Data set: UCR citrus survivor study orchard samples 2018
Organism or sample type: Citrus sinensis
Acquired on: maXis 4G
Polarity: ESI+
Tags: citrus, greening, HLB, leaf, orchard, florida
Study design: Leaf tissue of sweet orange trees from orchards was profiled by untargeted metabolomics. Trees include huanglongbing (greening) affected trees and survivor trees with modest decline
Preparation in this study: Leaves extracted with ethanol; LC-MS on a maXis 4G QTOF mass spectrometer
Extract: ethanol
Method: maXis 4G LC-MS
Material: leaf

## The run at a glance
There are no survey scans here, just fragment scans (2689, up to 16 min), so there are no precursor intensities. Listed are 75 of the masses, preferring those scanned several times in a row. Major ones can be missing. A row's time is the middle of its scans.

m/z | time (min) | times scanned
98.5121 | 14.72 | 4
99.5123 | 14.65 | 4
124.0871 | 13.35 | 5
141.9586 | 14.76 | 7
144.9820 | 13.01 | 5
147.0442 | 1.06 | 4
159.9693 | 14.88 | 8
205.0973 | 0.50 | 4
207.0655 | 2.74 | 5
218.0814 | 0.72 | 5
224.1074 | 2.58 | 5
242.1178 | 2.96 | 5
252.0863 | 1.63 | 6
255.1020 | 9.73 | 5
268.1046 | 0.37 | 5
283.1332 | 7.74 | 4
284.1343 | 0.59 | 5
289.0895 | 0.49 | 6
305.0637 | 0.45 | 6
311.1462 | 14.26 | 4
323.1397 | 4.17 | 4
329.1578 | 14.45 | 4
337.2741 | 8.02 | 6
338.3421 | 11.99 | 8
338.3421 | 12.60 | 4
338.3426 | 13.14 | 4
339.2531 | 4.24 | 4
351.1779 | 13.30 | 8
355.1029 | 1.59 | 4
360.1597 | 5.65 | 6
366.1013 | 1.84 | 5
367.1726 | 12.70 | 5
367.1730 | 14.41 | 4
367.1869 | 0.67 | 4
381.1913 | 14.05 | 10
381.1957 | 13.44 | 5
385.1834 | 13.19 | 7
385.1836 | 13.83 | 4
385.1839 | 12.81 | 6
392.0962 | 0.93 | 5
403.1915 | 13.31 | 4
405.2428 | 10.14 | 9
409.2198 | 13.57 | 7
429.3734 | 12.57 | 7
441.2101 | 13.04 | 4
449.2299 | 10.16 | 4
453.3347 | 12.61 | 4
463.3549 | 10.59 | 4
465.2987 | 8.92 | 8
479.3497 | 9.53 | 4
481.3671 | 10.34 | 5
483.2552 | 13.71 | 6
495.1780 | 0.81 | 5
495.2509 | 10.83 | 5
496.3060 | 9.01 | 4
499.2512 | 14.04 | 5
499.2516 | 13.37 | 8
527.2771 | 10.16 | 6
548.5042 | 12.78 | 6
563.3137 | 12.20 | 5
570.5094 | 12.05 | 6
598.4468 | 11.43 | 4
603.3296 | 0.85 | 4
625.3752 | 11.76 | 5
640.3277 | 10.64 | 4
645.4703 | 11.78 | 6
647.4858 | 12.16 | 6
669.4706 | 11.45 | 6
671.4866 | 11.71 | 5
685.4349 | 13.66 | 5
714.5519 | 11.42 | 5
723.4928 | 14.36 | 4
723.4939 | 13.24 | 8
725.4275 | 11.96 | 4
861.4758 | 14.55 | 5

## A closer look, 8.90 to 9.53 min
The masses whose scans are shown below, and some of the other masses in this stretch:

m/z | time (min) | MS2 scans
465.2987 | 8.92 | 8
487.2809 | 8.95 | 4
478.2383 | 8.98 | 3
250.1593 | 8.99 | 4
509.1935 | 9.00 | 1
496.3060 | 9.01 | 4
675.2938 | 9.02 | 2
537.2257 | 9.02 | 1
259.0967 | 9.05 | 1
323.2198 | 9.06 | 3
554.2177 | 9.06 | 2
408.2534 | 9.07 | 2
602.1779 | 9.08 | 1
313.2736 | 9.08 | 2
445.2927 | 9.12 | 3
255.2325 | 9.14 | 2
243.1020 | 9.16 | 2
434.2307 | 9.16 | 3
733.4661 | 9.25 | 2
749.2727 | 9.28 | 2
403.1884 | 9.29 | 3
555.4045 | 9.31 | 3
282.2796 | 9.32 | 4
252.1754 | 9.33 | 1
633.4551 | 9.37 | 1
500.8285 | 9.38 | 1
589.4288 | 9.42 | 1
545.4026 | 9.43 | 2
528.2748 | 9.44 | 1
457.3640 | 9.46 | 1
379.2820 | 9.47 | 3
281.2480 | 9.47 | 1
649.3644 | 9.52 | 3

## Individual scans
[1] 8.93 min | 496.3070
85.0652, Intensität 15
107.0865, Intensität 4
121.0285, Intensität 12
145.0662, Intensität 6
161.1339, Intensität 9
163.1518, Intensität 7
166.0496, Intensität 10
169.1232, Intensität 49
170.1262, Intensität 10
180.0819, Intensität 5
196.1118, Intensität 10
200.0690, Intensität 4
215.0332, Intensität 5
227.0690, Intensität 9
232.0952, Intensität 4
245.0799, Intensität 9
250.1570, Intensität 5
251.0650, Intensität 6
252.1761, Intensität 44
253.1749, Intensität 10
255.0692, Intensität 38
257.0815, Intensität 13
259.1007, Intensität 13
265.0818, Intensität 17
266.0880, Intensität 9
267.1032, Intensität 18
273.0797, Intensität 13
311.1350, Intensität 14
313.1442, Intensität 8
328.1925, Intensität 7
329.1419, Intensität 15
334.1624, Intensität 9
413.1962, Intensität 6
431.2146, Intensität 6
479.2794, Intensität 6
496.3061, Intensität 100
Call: Precursor loses NH3 to 479.2794. Small ions: 169.1232 C10H17O2+, 85.0652 C5H9O+.

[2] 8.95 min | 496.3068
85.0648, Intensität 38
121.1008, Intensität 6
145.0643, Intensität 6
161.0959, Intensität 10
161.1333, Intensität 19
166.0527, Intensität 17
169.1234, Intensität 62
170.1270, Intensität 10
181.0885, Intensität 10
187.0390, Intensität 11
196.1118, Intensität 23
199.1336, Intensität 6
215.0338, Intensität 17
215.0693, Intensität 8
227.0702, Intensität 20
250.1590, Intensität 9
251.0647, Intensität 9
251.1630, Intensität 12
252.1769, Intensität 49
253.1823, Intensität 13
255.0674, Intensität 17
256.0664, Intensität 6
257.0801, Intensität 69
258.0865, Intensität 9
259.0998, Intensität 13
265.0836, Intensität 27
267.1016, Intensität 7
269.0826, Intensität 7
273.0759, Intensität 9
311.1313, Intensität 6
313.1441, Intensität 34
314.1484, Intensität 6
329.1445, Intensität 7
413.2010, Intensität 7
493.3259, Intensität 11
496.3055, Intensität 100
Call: Small ions: 161.1333 C12H17+, 121.1008 C9H13+, 85.0648 C5H9O+.

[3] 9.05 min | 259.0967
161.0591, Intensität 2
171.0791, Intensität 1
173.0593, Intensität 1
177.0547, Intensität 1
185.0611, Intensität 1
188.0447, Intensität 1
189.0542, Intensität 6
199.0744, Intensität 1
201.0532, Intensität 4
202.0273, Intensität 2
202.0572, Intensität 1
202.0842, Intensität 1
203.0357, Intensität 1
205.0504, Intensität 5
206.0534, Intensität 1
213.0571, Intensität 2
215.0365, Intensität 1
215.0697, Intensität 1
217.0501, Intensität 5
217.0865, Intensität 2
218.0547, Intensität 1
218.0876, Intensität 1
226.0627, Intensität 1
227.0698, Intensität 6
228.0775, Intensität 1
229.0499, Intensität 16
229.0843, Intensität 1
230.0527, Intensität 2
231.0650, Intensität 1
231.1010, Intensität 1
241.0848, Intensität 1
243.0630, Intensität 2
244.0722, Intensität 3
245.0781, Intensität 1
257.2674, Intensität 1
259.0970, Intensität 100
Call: Composition C15H15O4+; not identified further. Class: Coumarins and derivatives.
Assigned peaks: 259.0970: C15H15O4+ (precursor); 244.0722: C14H12O4+•; 231.1010: C14H15O3+ (CO lost); 231.0650: C13H11O4+ (C2H4 lost); 229.0499: C13H9O4+ (C2H6 lost); 227.0698: C14H11O3+ (CH4O lost); 217.0865: C13H13O3+ (C2H2O lost); 217.0501: C12H9O4+ (C3H6 lost); 215.0697: C13H11O3+ (C2H4O lost); 205.0504: C11H9O4+ (C4H6 lost); 189.0542: C11H9O3+ (C4H6O lost); 177.0547: C10H9O3+ (C5H6O lost); 161.0591: C10H9O2+ (C5H6O2 lost)

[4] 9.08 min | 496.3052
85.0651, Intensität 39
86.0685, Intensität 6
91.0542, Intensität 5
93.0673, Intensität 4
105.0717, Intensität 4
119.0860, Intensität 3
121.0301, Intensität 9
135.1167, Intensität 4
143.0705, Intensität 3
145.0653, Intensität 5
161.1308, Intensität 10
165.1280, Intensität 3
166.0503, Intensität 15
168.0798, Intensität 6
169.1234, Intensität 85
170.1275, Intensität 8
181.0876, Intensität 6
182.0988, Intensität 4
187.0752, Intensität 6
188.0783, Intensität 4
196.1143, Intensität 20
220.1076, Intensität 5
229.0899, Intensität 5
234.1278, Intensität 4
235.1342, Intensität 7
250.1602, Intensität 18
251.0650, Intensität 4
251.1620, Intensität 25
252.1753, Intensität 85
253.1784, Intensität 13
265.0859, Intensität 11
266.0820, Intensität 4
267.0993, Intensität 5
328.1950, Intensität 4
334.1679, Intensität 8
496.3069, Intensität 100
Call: Small ions: 91.0542 C7H7+, 85.0651 C5H9O+.

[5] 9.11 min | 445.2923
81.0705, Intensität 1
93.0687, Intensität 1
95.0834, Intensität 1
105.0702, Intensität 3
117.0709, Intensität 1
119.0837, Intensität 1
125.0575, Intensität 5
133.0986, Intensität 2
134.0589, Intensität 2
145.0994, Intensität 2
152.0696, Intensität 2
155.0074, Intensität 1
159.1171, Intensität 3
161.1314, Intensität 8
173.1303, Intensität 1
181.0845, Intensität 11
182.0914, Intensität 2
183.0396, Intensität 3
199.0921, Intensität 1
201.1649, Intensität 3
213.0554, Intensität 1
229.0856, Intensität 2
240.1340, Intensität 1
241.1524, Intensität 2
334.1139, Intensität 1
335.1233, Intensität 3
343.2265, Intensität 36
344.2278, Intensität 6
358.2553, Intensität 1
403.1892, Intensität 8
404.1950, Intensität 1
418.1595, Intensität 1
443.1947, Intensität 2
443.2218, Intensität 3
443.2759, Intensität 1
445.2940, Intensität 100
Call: Likely formula C25H42O5 ([M+Na]+, ion C25H42NaO5+). Class: Prenol lipids.
Assigned peaks: 445.2940: C25H42NaO5+ (precursor); 343.2265: C22H31O3+; 201.1649: C15H21+; 181.0845: C8H14NaO3+; 159.1171: C12H15+; 125.0575: C5H10NaO2+; 105.0702: C8H9+

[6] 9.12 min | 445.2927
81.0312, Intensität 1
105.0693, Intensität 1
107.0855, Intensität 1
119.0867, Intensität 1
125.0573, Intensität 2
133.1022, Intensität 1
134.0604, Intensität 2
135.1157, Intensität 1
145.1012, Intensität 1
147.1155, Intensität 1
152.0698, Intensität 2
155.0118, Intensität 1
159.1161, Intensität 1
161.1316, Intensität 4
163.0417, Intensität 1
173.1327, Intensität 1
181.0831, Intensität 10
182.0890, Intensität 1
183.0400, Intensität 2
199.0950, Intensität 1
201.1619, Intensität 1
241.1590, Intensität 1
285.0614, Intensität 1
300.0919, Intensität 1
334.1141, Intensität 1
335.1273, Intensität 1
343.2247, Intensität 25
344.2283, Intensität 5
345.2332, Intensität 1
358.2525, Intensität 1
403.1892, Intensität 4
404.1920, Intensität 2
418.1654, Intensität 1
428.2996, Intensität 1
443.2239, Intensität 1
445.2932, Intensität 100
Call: Likely formula C25H42O5 ([M+Na]+, ion C25H42NaO5+). Class: Prenol lipids.
Assigned peaks: 445.2932: C25H42NaO5+ (precursor); 343.2247: C20H32NaO3+ (C5H10O2 lost); 241.1590: C17H21O+; 181.0831: C8H14NaO3+; 145.1012: C11H13+; 133.1022: C10H13+; 125.0573: C5H10NaO2+

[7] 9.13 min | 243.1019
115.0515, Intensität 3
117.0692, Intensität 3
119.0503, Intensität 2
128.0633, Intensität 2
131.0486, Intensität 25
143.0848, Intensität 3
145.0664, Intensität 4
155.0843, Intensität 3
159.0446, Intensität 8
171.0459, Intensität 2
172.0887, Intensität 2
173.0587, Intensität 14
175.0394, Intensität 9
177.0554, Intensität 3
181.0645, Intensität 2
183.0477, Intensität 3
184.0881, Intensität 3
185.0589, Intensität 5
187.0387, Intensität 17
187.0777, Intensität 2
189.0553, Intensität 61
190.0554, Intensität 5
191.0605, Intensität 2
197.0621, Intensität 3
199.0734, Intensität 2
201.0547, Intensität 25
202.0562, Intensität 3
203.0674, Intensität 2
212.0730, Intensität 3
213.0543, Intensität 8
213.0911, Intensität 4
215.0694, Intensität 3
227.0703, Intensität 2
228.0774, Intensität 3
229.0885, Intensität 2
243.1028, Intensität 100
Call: Composition C15H15O3+; not identified further. Class: Coumarins and derivatives.
Assigned peaks: 243.1028: C15H15O3+ (precursor); 213.0911: C14H13O2+ (CH2O lost); 213.0543: C13H9O3+ (C2H6 lost); 201.0547: C12H9O3+ (C3H6 lost); 189.0553: C11H9O3+ (C4H6 lost); 187.0387: C11H7O3+ (C4H8 lost); 177.0554: C10H9O3+ (C5H6 lost); 175.0394: C10H7O3+ (C5H8 lost); 159.0446: C10H7O2+ (C5H8O lost); 143.0848: C11H11+ (C4H4O3 lost); 131.0486: C9H7O+ (C6H8O2 lost); 117.0692: C9H9+ (C6H6O3 lost)

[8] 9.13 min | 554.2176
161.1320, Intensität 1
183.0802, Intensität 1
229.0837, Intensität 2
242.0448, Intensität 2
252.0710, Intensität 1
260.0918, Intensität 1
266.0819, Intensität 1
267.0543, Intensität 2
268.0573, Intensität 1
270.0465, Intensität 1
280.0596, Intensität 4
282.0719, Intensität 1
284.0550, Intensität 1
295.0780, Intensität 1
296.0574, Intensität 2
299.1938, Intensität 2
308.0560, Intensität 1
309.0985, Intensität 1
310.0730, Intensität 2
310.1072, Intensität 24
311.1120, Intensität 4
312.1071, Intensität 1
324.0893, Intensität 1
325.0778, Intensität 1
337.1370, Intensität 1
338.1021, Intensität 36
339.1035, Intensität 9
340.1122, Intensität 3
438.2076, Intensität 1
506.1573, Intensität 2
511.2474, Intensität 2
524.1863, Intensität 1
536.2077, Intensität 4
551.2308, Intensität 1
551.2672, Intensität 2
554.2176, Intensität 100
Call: C26H29FN7O6+ fits the precursor's mass; [M+H]+ of C26H28FN7O6. Structure not assigned.
Assigned peaks: 554.2176: C26H29FN7O6+ (precursor); 536.2077: C26H27FN7O5+ (H2O lost); 506.1573: C24H21FN7O5+; 312.1071: C7H15FN7O6+; 242.0448: C13H8NO4+

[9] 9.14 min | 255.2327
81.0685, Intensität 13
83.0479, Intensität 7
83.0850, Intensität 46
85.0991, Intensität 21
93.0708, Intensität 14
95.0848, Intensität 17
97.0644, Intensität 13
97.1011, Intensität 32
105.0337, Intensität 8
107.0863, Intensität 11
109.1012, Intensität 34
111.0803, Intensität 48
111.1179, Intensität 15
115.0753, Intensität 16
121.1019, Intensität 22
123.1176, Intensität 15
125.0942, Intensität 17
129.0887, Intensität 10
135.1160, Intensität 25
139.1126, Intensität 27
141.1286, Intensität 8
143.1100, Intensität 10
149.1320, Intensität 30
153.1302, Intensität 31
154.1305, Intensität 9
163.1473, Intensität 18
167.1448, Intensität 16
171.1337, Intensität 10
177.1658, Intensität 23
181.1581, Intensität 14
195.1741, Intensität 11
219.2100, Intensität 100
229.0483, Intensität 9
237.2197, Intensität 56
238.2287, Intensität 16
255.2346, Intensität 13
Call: Composition C16H31O2+; not identified further.
Assigned peaks: 255.2346: C16H31O2+ (precursor); 219.2100: C16H27+ (2 H2O lost); 195.1741: C13H23O+ (C3H8O lost); 181.1581: C12H21O+ (C4H10O lost); 139.1126: C9H15O+ (C7H16O lost); 135.1160: C10H15+; 123.1176: C9H15+ (C7H16O2 lost); 121.1019: C9H13+; 115.0753: C6H11O2+ (C10H20 lost); 111.1179: C8H15+ (C8H16O2 lost); 111.0803: C7H11O+ (C9H20O lost); 109.1012: C8H13+ (C8H18O2 lost); 107.0863: C8H11+; 97.1011: C7H13+ (C9H18O2 lost); 97.0644: C6H9O+ (C10H22O lost); 95.0848: C7H11+ (C9H20O2 lost); 93.0708: C7H9+; 83.0850: C6H11+ (C10H20O2 lost)

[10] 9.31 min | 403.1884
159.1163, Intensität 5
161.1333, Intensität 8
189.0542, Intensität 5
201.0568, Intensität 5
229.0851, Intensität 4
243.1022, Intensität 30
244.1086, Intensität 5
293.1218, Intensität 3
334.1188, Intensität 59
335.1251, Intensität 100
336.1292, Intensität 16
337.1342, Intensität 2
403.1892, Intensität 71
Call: Likely formula C24H28O4 ([M+Na]+, ion C24H28NaO4+).
Possible structures for C24H28O4 [M+Na]+ (probability): 26% Ponfolin, C=CC(C)(C)Oc1c2c(c(C(C)(C)C=C)c3oc(=O)ccc13)OC(C)(C)C=C2; 4% Clausarin, C=CC(C)(C)c1cc2c(O)c3c(c(C(C)(C)C=C)c2oc1=O)OC(C)(C)C=C3; 70% other
Assigned peaks: 403.1892: C24H28NaO4+ (precursor); 335.1251: C19H20NaO4+ (C5H8 lost); 334.1188: C19H19NaO4+•; 243.1022: C15H15O3+ (C9H13NaO lost); 189.0542: C11H9O3+; 161.1333: C12H17+; 159.1163: C12H15+

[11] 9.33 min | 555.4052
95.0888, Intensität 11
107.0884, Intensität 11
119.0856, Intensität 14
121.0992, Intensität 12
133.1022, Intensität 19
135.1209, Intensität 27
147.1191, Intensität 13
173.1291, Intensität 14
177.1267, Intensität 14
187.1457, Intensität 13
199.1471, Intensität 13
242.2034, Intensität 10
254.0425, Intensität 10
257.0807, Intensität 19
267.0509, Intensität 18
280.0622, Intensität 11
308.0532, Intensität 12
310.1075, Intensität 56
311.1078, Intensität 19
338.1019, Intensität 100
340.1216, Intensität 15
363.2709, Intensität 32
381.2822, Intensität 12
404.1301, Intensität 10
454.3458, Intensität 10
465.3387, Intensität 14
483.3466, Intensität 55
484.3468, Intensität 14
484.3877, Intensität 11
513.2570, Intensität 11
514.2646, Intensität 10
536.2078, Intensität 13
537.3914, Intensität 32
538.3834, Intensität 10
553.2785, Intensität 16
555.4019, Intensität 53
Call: Best ion formula, uncertain: C35H55O5+.

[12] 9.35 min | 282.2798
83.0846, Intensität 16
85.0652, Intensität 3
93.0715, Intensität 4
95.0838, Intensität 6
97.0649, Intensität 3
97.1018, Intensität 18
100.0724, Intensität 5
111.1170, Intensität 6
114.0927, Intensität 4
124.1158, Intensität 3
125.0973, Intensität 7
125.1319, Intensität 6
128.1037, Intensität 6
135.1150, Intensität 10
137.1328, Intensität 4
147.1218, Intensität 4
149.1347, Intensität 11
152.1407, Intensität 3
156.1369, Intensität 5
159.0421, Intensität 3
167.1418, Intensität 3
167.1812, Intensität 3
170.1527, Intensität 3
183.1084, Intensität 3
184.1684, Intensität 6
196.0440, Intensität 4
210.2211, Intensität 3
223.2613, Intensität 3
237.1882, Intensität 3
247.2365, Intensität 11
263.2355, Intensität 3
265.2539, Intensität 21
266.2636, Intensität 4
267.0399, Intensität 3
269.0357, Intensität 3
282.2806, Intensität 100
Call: Likely the lipid FA 18:1 amide (C18H35NO, [M+H]+).

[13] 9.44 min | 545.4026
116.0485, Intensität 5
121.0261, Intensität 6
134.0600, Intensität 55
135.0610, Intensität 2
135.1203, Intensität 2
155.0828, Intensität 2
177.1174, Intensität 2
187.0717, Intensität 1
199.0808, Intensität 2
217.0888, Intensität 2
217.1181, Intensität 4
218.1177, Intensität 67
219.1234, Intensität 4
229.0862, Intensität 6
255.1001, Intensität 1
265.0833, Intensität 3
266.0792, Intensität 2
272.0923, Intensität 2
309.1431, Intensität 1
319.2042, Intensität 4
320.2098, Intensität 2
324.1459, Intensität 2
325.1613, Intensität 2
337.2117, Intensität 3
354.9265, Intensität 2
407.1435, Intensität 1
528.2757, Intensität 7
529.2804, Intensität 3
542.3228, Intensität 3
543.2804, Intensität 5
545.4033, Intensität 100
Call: Best ion formula, uncertain: C28H58NaO8+. This ion alone may not settle the call. Much of the strong signal is not assigned to this ion.

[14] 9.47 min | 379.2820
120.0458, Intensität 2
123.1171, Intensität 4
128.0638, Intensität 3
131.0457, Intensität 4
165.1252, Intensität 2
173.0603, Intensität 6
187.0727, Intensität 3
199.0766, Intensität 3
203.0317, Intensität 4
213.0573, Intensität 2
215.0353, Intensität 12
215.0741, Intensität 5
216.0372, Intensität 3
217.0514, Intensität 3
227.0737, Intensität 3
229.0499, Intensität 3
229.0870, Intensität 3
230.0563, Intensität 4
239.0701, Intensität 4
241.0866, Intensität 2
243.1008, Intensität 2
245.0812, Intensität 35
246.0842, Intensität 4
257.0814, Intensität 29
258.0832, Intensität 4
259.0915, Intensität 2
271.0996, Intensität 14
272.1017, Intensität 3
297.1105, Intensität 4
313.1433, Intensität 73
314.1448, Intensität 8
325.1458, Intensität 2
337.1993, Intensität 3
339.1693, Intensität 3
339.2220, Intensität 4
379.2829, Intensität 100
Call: Composition C21H40NaO4+; not identified further. This ion alone may not settle the call. Much of the strong signal is not assigned to this ion.

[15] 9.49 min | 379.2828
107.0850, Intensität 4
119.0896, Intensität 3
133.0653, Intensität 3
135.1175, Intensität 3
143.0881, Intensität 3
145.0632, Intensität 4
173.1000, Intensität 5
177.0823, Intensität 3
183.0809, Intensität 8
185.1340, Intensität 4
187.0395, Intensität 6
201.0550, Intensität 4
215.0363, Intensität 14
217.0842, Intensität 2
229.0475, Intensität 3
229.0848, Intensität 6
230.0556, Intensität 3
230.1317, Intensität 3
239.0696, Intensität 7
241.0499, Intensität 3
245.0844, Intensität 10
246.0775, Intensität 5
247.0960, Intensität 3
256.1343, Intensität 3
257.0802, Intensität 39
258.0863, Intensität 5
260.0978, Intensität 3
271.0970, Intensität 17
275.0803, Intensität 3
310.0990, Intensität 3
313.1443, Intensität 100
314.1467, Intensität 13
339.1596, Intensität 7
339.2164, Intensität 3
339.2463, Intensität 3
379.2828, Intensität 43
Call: Best ion formula, uncertain: C23H39O4+. A better scan would help confirm this. Much of the strong signal is not assigned to this ion.

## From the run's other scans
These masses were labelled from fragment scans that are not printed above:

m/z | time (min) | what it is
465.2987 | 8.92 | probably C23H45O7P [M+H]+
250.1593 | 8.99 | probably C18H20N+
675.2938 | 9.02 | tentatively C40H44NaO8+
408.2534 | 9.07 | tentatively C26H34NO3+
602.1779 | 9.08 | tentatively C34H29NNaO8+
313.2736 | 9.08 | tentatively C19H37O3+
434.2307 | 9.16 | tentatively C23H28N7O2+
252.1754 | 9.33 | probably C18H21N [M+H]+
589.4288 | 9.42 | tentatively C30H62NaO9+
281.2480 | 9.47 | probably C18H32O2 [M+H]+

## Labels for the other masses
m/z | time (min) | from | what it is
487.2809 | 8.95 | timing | probably [M+Na]+ of the molecule that gives 465.2987 (C23H45O7P)
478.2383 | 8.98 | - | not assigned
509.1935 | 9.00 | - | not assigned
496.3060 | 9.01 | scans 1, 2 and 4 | not assigned
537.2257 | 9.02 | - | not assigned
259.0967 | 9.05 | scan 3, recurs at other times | C15H15O4+ (perhaps background, or a peak's tail)
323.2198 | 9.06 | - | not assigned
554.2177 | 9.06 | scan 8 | probably C26H28FN7O6 [M+H]+
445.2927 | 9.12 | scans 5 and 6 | probably C25H42O5 [M+Na]+
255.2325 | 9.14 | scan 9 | C16H31O2+
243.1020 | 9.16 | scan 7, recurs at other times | C15H15O3+ (perhaps background, or a peak's tail)
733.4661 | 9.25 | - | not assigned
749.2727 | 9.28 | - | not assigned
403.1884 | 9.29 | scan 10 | probably C24H28O4 [M+Na]+
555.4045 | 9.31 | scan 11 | tentatively C35H55O5+
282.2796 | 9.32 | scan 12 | likely FA 18:1 amide, C18H35NO [M+H]+, usually a lab contaminant
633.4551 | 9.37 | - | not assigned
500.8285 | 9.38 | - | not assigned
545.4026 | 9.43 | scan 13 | tentatively C28H58NaO8+ (the spectrum may be mixed)
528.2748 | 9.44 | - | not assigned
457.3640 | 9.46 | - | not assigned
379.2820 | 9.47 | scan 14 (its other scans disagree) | probably C21H40NaO4+ (the spectrum may be mixed)
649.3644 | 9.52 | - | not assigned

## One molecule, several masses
- At 8.92 min, 2 masses probably come from one molecule, C23H45O7P: 465.2987 [M+H]+ and 487.2809 [M+Na]+.